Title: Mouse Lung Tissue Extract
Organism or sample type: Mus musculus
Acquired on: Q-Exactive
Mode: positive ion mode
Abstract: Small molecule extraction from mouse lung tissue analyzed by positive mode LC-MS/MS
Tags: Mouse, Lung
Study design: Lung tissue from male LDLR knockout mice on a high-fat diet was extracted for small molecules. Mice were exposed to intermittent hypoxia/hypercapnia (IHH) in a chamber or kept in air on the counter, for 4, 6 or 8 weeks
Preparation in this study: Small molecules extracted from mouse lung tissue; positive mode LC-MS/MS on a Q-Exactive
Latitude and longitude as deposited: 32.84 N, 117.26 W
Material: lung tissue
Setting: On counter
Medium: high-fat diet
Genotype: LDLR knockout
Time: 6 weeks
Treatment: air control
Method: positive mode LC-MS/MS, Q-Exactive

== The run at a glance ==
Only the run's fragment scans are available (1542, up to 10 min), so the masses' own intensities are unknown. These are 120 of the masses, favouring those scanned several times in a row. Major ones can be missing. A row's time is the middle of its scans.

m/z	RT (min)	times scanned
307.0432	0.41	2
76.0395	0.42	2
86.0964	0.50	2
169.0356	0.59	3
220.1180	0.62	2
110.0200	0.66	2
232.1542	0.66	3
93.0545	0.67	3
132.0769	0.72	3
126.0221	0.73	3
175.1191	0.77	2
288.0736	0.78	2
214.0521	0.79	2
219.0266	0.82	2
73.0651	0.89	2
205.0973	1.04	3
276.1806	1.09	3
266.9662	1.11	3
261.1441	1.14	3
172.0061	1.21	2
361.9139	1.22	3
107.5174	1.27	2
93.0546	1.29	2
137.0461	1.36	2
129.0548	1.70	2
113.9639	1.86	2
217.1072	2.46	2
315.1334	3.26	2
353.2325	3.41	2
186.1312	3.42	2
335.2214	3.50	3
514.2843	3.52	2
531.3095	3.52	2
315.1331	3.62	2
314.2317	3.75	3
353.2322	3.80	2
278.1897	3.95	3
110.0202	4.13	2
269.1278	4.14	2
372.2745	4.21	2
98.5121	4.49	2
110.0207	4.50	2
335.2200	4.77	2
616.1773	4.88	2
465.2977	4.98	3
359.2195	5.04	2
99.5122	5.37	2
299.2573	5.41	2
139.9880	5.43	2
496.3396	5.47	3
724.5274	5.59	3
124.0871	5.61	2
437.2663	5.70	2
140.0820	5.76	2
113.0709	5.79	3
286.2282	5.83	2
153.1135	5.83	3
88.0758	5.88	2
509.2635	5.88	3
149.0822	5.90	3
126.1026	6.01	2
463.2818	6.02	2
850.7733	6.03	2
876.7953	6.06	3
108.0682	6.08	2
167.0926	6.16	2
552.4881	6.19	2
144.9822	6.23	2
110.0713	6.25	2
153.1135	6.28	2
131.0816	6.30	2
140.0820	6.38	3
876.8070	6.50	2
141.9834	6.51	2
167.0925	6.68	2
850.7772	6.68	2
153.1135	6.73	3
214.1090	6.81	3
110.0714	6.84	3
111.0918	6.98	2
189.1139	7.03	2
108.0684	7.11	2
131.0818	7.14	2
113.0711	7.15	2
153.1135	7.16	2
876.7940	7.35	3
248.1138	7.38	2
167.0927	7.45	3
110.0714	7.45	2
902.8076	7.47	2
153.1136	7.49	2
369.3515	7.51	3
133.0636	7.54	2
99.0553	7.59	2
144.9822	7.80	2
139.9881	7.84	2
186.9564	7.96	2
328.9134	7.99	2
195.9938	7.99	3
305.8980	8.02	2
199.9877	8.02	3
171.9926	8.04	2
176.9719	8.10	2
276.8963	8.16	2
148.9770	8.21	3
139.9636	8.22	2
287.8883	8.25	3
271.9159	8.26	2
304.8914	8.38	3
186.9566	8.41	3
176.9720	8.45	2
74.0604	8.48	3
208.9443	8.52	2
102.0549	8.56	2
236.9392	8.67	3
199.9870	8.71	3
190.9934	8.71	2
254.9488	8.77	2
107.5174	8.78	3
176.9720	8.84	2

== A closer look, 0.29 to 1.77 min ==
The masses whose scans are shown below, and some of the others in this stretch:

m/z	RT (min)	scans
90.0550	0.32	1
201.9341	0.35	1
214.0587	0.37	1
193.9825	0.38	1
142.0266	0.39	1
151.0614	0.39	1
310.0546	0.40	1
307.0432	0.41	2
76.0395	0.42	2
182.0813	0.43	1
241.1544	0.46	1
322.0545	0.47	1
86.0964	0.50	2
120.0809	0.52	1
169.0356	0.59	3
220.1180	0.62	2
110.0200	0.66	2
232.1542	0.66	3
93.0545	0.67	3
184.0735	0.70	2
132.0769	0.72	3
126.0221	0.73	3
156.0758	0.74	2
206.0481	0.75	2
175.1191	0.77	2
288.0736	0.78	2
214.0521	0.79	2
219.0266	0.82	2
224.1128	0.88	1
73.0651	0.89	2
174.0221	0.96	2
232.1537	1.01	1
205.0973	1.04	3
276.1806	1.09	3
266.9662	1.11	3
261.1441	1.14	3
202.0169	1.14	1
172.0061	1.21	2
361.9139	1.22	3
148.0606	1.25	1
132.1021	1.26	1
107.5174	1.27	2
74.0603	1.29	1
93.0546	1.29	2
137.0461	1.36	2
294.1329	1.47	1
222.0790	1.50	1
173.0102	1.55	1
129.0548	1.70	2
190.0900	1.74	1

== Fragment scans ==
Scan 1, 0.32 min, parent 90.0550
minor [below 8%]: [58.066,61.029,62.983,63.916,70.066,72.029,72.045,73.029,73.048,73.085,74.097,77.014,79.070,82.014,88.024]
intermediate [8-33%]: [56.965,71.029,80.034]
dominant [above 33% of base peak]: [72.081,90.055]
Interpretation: Composition C3H8NO2+; not identified further. May be an in-source fragment.

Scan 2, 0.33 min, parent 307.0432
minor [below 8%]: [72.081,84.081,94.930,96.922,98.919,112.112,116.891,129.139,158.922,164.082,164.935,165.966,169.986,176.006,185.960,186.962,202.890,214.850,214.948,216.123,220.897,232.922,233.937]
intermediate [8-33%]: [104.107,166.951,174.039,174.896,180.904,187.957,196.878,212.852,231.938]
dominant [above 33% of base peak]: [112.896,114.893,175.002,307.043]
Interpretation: Reads as inorganic or metal-containing ion.

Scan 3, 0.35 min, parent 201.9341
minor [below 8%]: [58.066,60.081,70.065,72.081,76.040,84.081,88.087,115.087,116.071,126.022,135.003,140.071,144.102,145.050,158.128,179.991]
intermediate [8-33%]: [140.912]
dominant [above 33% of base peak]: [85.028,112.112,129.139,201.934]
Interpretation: Unassigned.

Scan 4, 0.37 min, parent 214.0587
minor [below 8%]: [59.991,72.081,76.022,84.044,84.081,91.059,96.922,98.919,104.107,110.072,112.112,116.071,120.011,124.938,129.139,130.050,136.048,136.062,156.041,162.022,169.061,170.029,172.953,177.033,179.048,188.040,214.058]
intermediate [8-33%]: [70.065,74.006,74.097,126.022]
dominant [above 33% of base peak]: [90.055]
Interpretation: Tentatively Citrulline, NC(=O)NCCCC(N)C(=O)O (C6H13N3O3, [M+K]+). The call may need more than this one scan.
Ranked candidates for C6H13N3O3 [M+K]+:
Citrulline, NC(=O)NCCCC(N)C(=O)O, p=0.59
something else, p=0.41
Peaks:
214.058 C6H13KN3O3+ (precursor)
130.050 C5H8NO3+ (CH5KN2 lost)
116.071 C5H10NO2+ (CH3KN2O lost)
90.055 C3H8NO2+
84.081 C5H10N+
74.097 C4H12N+
70.065 C4H8N+

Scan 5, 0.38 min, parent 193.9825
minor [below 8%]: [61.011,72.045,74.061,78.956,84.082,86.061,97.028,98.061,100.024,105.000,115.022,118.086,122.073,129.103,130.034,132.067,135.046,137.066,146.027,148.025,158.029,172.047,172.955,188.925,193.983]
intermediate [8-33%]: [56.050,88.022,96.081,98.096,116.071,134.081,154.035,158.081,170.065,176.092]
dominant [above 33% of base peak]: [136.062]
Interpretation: No annotation.

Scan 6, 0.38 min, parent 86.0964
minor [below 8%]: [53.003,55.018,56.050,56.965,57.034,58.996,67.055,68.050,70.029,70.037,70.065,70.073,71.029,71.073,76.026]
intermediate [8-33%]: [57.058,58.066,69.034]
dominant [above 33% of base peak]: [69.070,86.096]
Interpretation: C5H12N+; most likely C5H11N as [M+H]+. No structure assigned.
Ranked candidates for C5H11N [M+H]+:
pentan-2-imine, CCCC(C)=N, p=0.05
Piperidine, C1CCNCC1, p=0.05
2-methylbutan-1-imine, CCC(C)C=N, p=0.03
something else, p=0.87
Peaks:
86.096 C5H12N+ (precursor)
69.070 C5H9+ (NH3 lost)
58.066 C3H8N+ (C2H4 lost)
56.050 C3H6N+ (C2H6 lost)

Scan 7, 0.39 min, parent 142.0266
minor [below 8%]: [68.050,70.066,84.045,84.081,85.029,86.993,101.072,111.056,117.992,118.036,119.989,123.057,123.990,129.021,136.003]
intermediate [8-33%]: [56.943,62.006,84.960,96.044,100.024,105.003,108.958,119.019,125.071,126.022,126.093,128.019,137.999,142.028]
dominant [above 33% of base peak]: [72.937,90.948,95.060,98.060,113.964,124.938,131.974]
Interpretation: Fragments with one fitting formula: 85.029 C4H5O2+.

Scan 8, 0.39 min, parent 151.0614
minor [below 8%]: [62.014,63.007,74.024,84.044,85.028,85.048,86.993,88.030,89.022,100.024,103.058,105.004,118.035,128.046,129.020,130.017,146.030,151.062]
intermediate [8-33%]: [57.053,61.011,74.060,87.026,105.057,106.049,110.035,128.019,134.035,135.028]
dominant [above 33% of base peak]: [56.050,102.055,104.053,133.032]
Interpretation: [M+H]+ of C5H11NO2S, probably Methionine, CSCCC(N)C(=O)O. Likely class: Carboxylic acids and derivatives. What was isolated is the M+1 isotope of that ion.

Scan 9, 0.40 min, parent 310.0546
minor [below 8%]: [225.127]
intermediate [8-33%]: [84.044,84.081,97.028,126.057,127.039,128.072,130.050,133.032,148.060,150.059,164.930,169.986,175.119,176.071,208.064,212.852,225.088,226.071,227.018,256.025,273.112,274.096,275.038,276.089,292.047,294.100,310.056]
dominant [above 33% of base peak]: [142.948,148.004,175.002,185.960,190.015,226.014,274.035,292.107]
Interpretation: Best ion formula, uncertain: C8H17NNaO8S+. A better scan would help confirm this.

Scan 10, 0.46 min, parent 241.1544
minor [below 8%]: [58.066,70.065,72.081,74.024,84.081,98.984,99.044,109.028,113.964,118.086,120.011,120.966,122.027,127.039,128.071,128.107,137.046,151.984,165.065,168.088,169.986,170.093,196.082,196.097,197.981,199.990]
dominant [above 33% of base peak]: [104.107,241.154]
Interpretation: Composition C12H21N2O3+; not identified further.
Peaks:
241.154 C12H21N2O3+ (precursor)
104.107 C5H14NO+
84.081 C5H10N+
58.066 C3H8N+

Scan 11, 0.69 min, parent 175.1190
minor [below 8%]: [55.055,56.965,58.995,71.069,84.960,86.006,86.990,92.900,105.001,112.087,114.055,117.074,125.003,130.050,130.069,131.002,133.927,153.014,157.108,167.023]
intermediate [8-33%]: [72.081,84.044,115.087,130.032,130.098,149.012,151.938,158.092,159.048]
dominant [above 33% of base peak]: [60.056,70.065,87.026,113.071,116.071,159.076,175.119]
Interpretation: Composition C6H15N4O2+; not identified further. Likely class: Carboxylic acids and derivatives. May be an in-source fragment.
Peaks:
175.119 C6H15N4O2+ (precursor)
158.092 C6H12N3O2+ (NH3 lost)
157.108 C6H13N4O+ (H2O lost)
130.098 C5H12N3O+ (CH3NO lost)
116.071 C5H10NO2+ (CH5N3 lost)
115.087 C5H11N2O+ (CH4N2O lost)
114.055 C5H8NO2+ (CH7N3 lost)
113.071 C5H9N2O+ (CH6N2O lost)
112.087 C5H10N3+ (CH5NO2 lost)
84.044 C4H6NO+ (C2H9N3O lost)
72.081 C4H10N+
70.065 C4H8N+

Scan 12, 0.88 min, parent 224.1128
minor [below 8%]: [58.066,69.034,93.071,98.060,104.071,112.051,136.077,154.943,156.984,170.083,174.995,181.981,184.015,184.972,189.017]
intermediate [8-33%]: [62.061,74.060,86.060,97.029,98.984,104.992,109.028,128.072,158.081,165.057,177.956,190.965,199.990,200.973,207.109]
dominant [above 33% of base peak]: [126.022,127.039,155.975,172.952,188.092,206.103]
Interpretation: Composition C8H18NO6+; not identified further.
Peaks:
206.103 C8H16NO5+ (H2O lost)
188.092 C8H14NO4+ (2 H2O lost)
158.081 C7H12NO3+
127.039 C6H7O3+
109.028 C6H5O2+
104.071 C4H10NO2+
98.060 C5H8NO+
97.029 C5H5O2+
93.071 C7H9+
86.060 C4H8NO+
74.060 C3H8NO+
62.061 C2H8NO+
58.066 C3H8N+

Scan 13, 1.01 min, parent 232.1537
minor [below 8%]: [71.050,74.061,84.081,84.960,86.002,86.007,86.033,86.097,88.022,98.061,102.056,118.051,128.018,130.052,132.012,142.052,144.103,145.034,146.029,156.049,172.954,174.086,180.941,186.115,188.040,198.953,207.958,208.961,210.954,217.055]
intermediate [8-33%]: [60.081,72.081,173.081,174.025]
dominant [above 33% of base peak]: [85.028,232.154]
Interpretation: Lipid: CAR 4:0 (C11H21NO4, [M+H]+).
Peaks:
232.154 C11H22NO4+ (precursor)
173.081 C8H13O4+ (C3H9N lost)
86.097 C5H12N+
85.028 C4H5O2+
72.081 C4H10N+
60.081 C3H10N+

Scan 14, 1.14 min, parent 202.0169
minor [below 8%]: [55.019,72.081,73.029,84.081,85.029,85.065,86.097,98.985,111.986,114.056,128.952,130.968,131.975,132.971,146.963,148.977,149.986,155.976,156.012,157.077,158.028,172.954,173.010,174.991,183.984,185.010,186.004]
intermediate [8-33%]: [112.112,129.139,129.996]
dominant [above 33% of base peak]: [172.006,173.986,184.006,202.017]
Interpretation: Best ion formula, uncertain: C7H8NO4S+.
Peaks:
202.017 C7H8NO4S+ (precursor)
184.006 C7H6NO3S+ (H2O lost)
173.986 C5H4NO4S+ (C2H4 lost)
172.006 C6H6NO3S+ (CH2O lost)
129.996 C4H4NO2S+ (C3H4O2 lost)
85.029 C4H5O2+
73.029 C3H5O2+

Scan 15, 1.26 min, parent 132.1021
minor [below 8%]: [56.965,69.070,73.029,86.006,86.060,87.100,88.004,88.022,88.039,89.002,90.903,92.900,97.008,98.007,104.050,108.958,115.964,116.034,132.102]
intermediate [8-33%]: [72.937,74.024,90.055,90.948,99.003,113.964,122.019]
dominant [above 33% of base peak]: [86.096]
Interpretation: C6H14NO2+; most likely C6H13NO2 as [M+H]+. No structure assigned. Likely class: Carboxylic acids and derivatives.
Ranked candidates for C6H13NO2 [M+H]+:
Leucine, CC(C)CC(N)C(=O)O, p=0.29
Isoleucine, CCC(C)C(N)C(=O)O, p=0.13
Norleucine, CCCCC(N)C(=O)O, p=0.03
something else, p=0.55
Peaks:
132.102 C6H14NO2+ (precursor)
90.055 C3H8NO2+ (C3H6 lost)
88.039 C3H6NO2+ (C3H8 lost)
86.096 C5H12N+ (CH2O2 lost)
74.024 C2H4NO2+ (C4H10 lost)
69.070 C5H9+ (CH5NO2 lost)

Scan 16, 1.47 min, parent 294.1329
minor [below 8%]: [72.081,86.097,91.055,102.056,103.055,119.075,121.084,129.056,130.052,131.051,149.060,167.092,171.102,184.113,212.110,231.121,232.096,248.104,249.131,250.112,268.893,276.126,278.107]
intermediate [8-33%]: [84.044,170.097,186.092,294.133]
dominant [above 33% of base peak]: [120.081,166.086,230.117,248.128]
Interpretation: C15H20NO5+; most likely C15H19NO5 as [M+H]+. No structure assigned. Likely class: Carboxylic acids and derivatives.
Ranked candidates for C15H19NO5 [M+H]+:
6-[(1-carboxy-2-phenylethyl)amino]-6-oxohexanoic acid, O=C(O)CCCCC(=O)NC(Cc1ccccc1)C(=O)O (in silico), p=0.22
something else, p=0.78
Peaks:
294.133 C15H20NO5+ (precursor)
248.128 C14H18NO3+ (CH2O2 lost)
232.096 C13H14NO3+ (C2H6O2 lost)
230.117 C14H16NO2+ (CH2O2 + H2O lost)
186.092 C12H12NO+
184.113 C13H14N+
170.097 C12H12N+
166.086 C9H12NO2+
149.060 C9H9O2+
120.081 C8H10N+
84.044 C4H6NO+

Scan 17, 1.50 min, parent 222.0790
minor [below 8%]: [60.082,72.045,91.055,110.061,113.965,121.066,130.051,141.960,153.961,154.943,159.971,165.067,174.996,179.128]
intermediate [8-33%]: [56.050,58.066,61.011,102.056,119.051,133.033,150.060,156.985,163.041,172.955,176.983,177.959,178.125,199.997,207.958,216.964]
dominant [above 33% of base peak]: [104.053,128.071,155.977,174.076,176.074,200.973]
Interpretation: C8H16NO4S+; most likely C8H15NO4S as [M+H]+. No structure assigned. Likely class: Carboxylic acids and derivatives.
Ranked candidates for C8H15NO4S [M+H]+:
N-lactoyl-Methionine, CSCCC(NC(=O)C(C)O)C(=O)O, p=0.43
something else, p=0.57
Peaks:
176.074 C7H14NO2S+ (CH2O2 lost)
174.076 C7H12NO4+ (CH4S lost)
163.041 C6H11O3S+ (C2H5NO lost)
128.071 C6H10NO2+ (C2H6O2S lost)
113.965 C3NO2S+
110.061 C6H8NO+
104.053 C4H10NS+
102.056 C4H8NO2+
91.055 C7H7+
72.045 C3H6NO+
61.011 C2H5S+
60.082 C3H10N+
58.066 C3H8N+
56.050 C3H6N+

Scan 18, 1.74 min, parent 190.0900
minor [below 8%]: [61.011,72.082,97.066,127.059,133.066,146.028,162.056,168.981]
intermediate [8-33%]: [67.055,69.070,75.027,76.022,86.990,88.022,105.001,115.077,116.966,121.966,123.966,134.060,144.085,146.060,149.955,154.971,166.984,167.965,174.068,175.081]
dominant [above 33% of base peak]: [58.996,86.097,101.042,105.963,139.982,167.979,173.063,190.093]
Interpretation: C8H16NO2S+; most likely C8H15NO2S as [M+H]+. No structure assigned. Likely class: Carboxylic acids and derivatives.
Ranked candidates for C8H15NO2S [M+H]+:
2-(2-methylpropyl)-1,3-thiazolidine-4-carboxylic acid, CC(C)CC1NC(C(=O)O)CS1, p=0.15
2-butyl-1,3-thiazolidine-4-carboxylic acid, CCCCC1NC(C(=O)O)CS1, p=0.09
something else, p=0.76
Peaks:
173.063 C8H13O2S+ (NH3 lost)
144.085 C7H14NS+ (CH2O2 lost)
105.001 C3H5O2S+ (C5H11N lost)
101.042 C5H9S+ (C3H7NO2 lost)
88.022 C3H6NS+
86.990 C3H3OS+
86.097 C5H12N+
76.022 C2H6NS+
75.027 C3H7S+
72.082 C4H10N+
69.070 C5H9+
67.055 C5H7+
58.996 C2H3S+

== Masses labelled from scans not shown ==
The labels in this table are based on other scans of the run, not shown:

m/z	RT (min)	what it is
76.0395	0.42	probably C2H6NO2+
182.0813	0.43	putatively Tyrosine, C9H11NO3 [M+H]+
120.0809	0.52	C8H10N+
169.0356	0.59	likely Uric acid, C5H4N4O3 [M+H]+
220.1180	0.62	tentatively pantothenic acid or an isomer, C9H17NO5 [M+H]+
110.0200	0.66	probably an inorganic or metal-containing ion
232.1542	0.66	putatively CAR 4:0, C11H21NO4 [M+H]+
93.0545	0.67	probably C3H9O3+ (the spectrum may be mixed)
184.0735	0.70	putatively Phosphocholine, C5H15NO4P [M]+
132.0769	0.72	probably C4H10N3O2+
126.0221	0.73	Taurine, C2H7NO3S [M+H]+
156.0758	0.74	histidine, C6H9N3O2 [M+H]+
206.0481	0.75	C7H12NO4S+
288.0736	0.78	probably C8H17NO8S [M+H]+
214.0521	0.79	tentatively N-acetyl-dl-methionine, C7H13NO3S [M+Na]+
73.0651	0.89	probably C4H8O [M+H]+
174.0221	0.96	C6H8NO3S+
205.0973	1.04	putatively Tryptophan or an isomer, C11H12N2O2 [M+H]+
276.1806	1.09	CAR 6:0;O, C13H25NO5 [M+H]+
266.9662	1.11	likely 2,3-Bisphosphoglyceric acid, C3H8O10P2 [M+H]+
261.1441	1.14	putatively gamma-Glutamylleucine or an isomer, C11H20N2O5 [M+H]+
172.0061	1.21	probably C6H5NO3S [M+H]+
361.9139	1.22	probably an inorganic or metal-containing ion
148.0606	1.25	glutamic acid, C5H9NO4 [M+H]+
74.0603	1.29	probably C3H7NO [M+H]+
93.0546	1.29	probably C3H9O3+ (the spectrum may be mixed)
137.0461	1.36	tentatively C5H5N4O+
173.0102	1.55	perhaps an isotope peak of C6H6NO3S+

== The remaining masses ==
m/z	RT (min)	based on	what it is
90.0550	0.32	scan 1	probably C3H8NO2+
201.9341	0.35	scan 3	not assigned
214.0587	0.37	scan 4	tentatively Citrulline, C6H13N3O3 [M+K]+
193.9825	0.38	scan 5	not assigned
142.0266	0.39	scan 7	not assigned
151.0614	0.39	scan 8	perhaps an isotope peak of C5H12NO2S+
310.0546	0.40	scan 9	tentatively C8H17NNaO8S+
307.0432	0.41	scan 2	probably an inorganic or metal-containing ion
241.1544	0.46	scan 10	C12H21N2O3+
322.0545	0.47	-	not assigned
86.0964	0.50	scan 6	probably C5H11N [M+H]+
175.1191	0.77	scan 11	C6H15N4O2+
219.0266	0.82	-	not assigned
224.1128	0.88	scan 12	C8H18NO6+
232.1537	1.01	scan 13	CAR 4:0, C11H21NO4 [M+H]+
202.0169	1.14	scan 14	tentatively C7H8NO4S+
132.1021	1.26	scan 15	probably C6H13NO2 [M+H]+
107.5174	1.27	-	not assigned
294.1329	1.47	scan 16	probably C15H19NO5 [M+H]+
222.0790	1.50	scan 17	probably C8H15NO4S [M+H]+
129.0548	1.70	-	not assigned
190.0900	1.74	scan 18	probably C8H15NO2S [M+H]+